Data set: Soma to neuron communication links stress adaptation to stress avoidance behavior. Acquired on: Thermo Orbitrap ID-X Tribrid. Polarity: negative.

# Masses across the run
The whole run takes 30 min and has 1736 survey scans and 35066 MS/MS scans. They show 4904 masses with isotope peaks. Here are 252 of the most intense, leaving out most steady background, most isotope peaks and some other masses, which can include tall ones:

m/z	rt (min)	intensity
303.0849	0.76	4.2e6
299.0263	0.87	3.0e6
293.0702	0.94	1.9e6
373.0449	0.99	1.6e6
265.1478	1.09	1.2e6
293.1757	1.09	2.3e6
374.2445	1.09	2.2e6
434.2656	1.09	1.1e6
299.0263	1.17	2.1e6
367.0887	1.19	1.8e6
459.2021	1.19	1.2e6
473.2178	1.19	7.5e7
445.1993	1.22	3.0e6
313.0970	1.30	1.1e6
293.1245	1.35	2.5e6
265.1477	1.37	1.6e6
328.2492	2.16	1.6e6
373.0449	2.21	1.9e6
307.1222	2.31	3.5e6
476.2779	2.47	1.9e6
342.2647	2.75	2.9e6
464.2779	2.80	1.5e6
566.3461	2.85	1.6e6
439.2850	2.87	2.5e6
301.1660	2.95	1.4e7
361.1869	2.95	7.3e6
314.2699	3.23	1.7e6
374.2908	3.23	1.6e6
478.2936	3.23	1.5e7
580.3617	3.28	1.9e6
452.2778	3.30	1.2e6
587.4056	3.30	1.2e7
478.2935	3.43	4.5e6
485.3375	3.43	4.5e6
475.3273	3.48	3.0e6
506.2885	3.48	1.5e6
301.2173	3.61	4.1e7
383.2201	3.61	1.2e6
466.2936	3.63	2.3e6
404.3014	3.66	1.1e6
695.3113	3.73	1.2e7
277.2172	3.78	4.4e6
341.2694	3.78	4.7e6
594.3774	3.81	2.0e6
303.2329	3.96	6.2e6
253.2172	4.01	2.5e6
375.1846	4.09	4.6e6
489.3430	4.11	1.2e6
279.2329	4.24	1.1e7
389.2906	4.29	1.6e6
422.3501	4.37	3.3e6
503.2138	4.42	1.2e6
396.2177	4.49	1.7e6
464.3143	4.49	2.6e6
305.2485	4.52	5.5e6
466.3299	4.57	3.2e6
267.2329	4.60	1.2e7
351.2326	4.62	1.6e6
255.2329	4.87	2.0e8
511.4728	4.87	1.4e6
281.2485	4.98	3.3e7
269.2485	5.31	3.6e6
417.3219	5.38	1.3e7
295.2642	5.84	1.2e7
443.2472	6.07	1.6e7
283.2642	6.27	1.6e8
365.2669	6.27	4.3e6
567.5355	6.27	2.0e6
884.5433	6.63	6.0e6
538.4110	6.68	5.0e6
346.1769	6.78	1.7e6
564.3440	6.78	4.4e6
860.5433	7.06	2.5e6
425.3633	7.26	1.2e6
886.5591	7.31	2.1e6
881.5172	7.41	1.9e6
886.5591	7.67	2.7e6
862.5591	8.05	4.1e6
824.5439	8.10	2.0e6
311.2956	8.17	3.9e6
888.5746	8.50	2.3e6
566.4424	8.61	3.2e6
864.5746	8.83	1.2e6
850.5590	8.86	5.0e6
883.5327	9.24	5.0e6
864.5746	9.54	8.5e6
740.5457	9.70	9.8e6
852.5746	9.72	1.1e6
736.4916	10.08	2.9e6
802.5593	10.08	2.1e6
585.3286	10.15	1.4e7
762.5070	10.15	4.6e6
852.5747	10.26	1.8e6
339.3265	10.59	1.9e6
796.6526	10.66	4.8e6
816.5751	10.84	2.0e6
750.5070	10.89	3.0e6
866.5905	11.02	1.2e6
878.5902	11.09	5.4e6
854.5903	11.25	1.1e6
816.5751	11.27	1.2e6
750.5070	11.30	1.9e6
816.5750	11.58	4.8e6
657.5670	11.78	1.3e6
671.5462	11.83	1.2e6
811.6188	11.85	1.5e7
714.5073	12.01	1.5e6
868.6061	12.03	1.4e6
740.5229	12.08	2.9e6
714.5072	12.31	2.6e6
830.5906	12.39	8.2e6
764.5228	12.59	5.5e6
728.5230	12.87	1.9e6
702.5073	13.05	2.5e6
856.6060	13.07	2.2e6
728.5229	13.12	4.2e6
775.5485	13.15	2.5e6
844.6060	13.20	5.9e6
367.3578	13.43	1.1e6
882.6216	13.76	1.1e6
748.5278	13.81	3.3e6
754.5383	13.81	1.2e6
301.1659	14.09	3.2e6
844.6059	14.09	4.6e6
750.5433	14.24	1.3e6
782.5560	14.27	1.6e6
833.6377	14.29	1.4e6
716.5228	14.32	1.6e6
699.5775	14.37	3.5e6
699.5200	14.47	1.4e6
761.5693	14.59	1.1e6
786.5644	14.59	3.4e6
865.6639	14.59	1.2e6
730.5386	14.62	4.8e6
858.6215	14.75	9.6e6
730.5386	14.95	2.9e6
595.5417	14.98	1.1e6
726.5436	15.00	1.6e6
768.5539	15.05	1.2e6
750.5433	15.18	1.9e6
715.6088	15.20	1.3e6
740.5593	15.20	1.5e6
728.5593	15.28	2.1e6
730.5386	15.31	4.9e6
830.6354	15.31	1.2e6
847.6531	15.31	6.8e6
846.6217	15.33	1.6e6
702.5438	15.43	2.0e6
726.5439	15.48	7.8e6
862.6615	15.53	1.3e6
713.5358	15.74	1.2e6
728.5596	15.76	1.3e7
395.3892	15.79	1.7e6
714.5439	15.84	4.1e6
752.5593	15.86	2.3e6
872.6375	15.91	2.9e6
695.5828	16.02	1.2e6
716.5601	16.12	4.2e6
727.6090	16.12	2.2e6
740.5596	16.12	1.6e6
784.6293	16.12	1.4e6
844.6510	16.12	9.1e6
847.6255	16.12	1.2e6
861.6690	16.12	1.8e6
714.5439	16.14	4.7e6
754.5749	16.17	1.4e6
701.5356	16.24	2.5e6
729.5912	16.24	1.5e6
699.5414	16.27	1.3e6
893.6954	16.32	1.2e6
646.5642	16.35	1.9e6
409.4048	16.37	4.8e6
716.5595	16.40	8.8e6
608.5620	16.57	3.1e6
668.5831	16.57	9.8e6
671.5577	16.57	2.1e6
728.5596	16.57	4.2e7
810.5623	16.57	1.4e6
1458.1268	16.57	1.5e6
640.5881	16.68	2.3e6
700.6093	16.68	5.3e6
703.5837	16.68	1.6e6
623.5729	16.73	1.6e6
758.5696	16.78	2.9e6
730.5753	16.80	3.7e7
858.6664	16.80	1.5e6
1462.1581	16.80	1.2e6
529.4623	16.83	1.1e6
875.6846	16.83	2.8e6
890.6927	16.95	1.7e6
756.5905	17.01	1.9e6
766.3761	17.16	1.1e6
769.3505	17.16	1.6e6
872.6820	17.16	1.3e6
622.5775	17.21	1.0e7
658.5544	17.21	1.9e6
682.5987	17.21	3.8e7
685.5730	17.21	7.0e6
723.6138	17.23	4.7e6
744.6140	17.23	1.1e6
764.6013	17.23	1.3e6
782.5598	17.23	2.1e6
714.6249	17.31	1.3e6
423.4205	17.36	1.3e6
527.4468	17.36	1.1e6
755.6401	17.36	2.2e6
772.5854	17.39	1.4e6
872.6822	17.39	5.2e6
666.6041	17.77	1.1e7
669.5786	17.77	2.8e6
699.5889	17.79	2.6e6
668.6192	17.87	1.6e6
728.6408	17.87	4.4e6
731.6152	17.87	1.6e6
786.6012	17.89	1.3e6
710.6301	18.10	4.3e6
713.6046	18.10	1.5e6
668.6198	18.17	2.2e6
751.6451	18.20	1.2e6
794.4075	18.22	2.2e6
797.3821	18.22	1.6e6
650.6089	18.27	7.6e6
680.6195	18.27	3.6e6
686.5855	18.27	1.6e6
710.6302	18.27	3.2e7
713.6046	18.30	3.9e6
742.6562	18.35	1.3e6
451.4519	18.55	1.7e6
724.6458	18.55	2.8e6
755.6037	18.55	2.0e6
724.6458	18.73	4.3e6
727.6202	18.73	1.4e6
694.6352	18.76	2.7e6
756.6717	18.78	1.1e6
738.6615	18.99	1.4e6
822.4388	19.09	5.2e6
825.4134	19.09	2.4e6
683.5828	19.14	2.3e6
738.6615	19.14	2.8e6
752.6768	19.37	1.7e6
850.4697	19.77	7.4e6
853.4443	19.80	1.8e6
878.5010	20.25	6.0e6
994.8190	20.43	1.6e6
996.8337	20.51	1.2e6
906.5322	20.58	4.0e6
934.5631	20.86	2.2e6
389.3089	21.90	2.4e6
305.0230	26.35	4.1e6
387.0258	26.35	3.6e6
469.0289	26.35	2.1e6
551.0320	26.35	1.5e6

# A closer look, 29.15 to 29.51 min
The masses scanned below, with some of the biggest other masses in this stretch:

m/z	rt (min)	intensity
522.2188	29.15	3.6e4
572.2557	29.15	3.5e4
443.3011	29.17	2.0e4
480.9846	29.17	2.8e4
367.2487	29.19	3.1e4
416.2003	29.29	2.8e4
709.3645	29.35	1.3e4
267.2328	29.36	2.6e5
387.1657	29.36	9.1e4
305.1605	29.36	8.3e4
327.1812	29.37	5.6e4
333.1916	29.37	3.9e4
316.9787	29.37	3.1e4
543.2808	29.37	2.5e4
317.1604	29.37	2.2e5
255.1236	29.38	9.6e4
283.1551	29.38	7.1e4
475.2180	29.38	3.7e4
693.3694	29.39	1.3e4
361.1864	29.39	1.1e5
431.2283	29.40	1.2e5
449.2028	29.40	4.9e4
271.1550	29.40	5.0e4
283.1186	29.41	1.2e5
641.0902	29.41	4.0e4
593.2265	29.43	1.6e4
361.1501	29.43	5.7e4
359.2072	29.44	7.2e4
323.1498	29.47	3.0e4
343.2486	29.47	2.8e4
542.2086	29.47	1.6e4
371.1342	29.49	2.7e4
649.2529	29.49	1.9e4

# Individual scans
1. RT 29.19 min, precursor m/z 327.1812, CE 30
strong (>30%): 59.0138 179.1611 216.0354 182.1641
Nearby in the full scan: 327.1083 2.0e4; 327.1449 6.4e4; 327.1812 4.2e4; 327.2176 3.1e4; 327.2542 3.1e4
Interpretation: Ion formula probably C17H27O6-. The spectrum may be mixed.

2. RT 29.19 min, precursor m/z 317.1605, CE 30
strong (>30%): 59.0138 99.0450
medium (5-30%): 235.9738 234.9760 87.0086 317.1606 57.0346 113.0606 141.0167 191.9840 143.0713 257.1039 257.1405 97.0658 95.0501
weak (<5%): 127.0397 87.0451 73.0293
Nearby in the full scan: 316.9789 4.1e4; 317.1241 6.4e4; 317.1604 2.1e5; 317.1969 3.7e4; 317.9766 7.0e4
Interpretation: Ion formula probably C15H25O7-. Confidence 0.84.
Peaks:
- 317.1606 precursor
- 257.1039 C12H17O6- loss of C3H8O
- 143.0713 C7H11O3-
- 127.0397 C6H7O3-
- 113.0606 C6H9O2-
- 99.0450 C5H7O2-
- 97.0658 C6H9O-
- 95.0501 C6H7O-
- 87.0451 C4H7O2-
- 87.0086 C3H3O3-
- 73.0293 C3H5O2-
- 59.0138 C2H3O2-
- 57.0346 C3H5O-

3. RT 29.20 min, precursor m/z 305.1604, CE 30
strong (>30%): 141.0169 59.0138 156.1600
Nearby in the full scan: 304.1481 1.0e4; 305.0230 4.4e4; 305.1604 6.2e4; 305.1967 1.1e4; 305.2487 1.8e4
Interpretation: The ion is C14H25O7-. This ion alone may not settle the call. Some main peaks are unassigned, so the spectrum may be mixed. The spectrum may be mixed.

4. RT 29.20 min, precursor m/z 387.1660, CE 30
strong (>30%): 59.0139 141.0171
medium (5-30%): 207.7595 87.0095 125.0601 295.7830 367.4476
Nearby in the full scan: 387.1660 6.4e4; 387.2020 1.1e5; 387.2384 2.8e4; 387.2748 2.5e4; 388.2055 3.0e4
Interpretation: The ion is C18H27O9-. This scan alone may not settle the call. Confidence 0.93. The spectrum may be mixed.
Peaks:
- 125.0601 C7H9O2-
- 87.0095 C3H3O3-
- 59.0139 C2H3O2-

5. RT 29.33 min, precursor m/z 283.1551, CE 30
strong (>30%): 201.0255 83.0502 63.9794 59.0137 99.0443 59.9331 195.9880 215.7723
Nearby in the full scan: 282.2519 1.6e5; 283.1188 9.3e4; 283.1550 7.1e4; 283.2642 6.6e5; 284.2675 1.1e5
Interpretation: Ion formula probably C15H23O5-. Confidence 0.59. The spectrum may be mixed.
Peaks:
- 99.0443 C5H7O2-
- 83.0502 C5H7O-
- 59.0137 C2H3O2-

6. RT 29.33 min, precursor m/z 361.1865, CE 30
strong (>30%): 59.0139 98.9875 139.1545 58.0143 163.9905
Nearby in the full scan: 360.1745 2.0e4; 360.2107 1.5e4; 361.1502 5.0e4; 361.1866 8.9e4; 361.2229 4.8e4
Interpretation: Ion formula probably C17H29O8-. Some main peaks are unassigned, so the spectrum may be mixed. The spectrum may be mixed.

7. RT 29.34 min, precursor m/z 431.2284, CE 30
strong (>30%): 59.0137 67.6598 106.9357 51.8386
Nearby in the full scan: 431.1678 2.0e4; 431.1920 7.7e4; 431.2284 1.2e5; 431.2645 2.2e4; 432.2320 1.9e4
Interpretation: The ion is C21H35O9-. This scan alone may not settle the call. Confidence 0.98. The spectrum may be mixed.
Peaks:
- 59.0137 C2H3O2-

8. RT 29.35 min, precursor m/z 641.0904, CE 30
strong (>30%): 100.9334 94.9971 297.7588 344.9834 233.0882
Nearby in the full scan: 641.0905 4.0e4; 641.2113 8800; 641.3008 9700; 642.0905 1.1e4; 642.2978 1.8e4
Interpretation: Reads as inorganic or metal-containing ion. Confidence 0.65.

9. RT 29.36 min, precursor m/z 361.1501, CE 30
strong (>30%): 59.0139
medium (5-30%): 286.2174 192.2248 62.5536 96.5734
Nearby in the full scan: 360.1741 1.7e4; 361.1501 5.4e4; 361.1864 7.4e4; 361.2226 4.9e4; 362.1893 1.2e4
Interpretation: Ion formula probably C16H25O9-. Confidence 0.64. The spectrum may be mixed.
Peaks:
- 59.0139 C2H3O2-

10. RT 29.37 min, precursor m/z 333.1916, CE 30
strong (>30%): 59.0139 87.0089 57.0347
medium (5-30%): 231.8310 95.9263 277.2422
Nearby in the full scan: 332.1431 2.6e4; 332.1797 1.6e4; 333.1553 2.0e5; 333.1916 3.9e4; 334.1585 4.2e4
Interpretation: Ion formula probably C16H29O7-. This scan alone may not settle the call. Confidence 0.87. The spectrum may be mixed.
Peaks:
- 87.0089 C3H3O3-
- 59.0139 C2H3O2-
- 57.0347 C3H5O-

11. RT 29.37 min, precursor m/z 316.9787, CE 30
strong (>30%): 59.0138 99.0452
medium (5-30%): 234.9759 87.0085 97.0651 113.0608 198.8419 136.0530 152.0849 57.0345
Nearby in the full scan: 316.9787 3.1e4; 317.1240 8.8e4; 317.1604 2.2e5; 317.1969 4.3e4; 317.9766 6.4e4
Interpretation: Reads as salt cluster ion (C2H11O9Na6-). Confidence 0.93. The spectrum may be mixed.

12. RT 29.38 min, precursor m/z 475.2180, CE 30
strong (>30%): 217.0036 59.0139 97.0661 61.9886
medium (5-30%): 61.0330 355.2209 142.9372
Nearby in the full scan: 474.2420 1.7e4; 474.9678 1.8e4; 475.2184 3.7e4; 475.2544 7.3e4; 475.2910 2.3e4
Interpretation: Ion formula probably C22H35O11-. This ion alone may not settle the call. Some main peaks are unassigned, so the spectrum may be mixed. The spectrum may be mixed.

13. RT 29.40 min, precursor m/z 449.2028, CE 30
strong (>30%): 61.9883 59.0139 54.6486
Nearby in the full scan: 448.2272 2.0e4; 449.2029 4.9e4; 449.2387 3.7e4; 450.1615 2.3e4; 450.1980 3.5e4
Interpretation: The ion is C20H33O11-. This ion alone may not settle the call. Some main peaks are unassigned, so the spectrum may be mixed. The spectrum may be mixed.

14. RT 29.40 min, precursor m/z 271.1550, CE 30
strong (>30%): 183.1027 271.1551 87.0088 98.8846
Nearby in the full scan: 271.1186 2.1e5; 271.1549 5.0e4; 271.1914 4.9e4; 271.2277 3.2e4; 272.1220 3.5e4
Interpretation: Ion formula probably C14H23O5-. Confidence 0.64. The spectrum may be mixed.
Peaks:
- 271.1551 precursor
- 183.1027 C10H15O3- loss of C4H8O2
- 87.0088 C3H3O3-

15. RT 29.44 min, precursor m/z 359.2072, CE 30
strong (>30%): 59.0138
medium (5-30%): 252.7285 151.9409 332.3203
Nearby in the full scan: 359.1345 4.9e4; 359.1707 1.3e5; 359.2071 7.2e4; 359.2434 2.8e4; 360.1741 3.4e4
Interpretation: Ion formula probably C18H31O7-. Confidence 0.85. The spectrum may be mixed.
Peaks:
- 59.0138 C2H3O2-

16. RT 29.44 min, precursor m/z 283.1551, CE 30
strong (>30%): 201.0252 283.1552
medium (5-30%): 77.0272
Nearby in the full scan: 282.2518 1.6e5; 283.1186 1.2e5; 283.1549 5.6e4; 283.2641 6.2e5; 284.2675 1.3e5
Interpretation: Ion formula probably C15H23O5-. This scan alone may not settle the call. The spectrum may be mixed.

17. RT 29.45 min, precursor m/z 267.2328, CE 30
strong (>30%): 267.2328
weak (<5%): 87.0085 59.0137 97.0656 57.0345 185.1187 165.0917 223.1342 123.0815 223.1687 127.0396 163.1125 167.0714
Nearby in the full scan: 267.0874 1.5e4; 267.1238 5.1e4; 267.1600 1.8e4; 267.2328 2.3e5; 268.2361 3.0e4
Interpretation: The ion is C17H31O2-.

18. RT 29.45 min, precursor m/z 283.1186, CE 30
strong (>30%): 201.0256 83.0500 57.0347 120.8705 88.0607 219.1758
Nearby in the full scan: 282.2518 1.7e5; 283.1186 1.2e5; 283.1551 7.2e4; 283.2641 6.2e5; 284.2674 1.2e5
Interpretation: Ion formula probably C14H19O6-. This scan alone may not settle the call. The spectrum may be mixed.

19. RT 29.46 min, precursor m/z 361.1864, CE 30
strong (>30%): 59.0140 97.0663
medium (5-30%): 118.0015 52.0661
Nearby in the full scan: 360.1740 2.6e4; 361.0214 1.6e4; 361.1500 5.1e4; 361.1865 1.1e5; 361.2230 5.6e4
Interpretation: The ion is C17H29O8-. Confidence 0.96.
Peaks:
- 97.0663 C6H9O-
- 59.0140 C2H3O2-

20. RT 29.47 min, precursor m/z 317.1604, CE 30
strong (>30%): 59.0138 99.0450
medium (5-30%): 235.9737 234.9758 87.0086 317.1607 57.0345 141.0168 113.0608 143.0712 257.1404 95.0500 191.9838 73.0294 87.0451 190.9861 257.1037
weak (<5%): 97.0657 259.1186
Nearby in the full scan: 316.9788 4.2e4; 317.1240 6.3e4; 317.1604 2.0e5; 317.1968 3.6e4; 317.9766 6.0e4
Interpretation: Ion formula probably C15H25O7-. Confidence 0.84.
Peaks:
- 317.1607 precursor
- 259.1186 C12H19O6- loss of C3H6O
- 257.1404 C13H21O5- loss of C2H4O2
- 257.1037 C12H17O6- loss of C3H8O
- 143.0712 C7H11O3-
- 113.0608 C6H9O2-
- 99.0450 C5H7O2-
- 97.0657 C6H9O-
- 95.0500 C6H7O-
- 87.0451 C4H7O2-
- 87.0086 C3H3O3-
- 73.0294 C3H5O2-
- 59.0138 C2H3O2-
- 57.0345 C3H5O-

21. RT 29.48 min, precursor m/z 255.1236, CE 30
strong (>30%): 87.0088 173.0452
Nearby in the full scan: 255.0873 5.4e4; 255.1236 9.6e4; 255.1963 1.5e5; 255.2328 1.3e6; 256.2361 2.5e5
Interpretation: Ion formula probably C13H19O5-. Confidence 0.83. The spectrum may be mixed.
Peaks:
- 173.0452 C7H9O5- loss of C6H10
- 87.0088 C3H3O3-

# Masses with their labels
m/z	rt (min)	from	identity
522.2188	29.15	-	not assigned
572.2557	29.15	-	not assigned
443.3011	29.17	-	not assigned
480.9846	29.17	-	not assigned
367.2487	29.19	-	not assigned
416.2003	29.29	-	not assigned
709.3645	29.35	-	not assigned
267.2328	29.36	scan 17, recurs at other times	probably C17H31O2- (perhaps background, or a peak's tail)
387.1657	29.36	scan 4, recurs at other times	probably C18H27O9- (the spectrum may be mixed) (perhaps background, or a peak's tail)
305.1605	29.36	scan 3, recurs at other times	probably C14H25O7- (the spectrum may be mixed) (perhaps background, or a peak's tail)
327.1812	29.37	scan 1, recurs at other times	tentatively C17H27O6- (the spectrum may be mixed) (perhaps background, or a peak's tail)
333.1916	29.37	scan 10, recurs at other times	tentatively C16H29O7- (the spectrum may be mixed) (perhaps background, or a peak's tail)
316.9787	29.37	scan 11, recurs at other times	probably a salt cluster ion (perhaps background, or a peak's tail)
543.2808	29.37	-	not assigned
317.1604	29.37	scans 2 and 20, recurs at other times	tentatively C15H25O7- (perhaps background, or a peak's tail)
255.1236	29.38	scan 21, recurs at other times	tentatively C13H19O5- (the spectrum may be mixed) (perhaps background, or a peak's tail)
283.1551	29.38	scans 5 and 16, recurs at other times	tentatively C15H23O5- (the spectrum may be mixed) (perhaps background, or a peak's tail)
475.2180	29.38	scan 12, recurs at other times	tentatively C22H35O11- (the spectrum may be mixed) (perhaps background, or a peak's tail)
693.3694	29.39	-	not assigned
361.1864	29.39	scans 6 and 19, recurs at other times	tentatively C17H29O8- (the spectrum may be mixed) (perhaps background, or a peak's tail)
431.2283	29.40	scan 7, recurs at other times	probably C21H35O9- (the spectrum may be mixed) (perhaps background, or a peak's tail)
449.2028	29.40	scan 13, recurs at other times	probably C20H33O11- (the spectrum may be mixed) (perhaps background, or a peak's tail)
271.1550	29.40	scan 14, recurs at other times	tentatively C14H23O5- (the spectrum may be mixed) (perhaps background, or a peak's tail)
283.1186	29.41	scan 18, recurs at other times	tentatively C14H19O6- (the spectrum may be mixed) (perhaps background, or a peak's tail)
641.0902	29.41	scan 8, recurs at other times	probably an inorganic or metal-containing ion (perhaps background, or a peak's tail)
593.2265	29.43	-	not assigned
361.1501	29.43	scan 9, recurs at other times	tentatively C16H25O9- (the spectrum may be mixed) (perhaps background, or a peak's tail)
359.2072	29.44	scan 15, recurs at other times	tentatively C18H31O7- (the spectrum may be mixed) (perhaps background, or a peak's tail)
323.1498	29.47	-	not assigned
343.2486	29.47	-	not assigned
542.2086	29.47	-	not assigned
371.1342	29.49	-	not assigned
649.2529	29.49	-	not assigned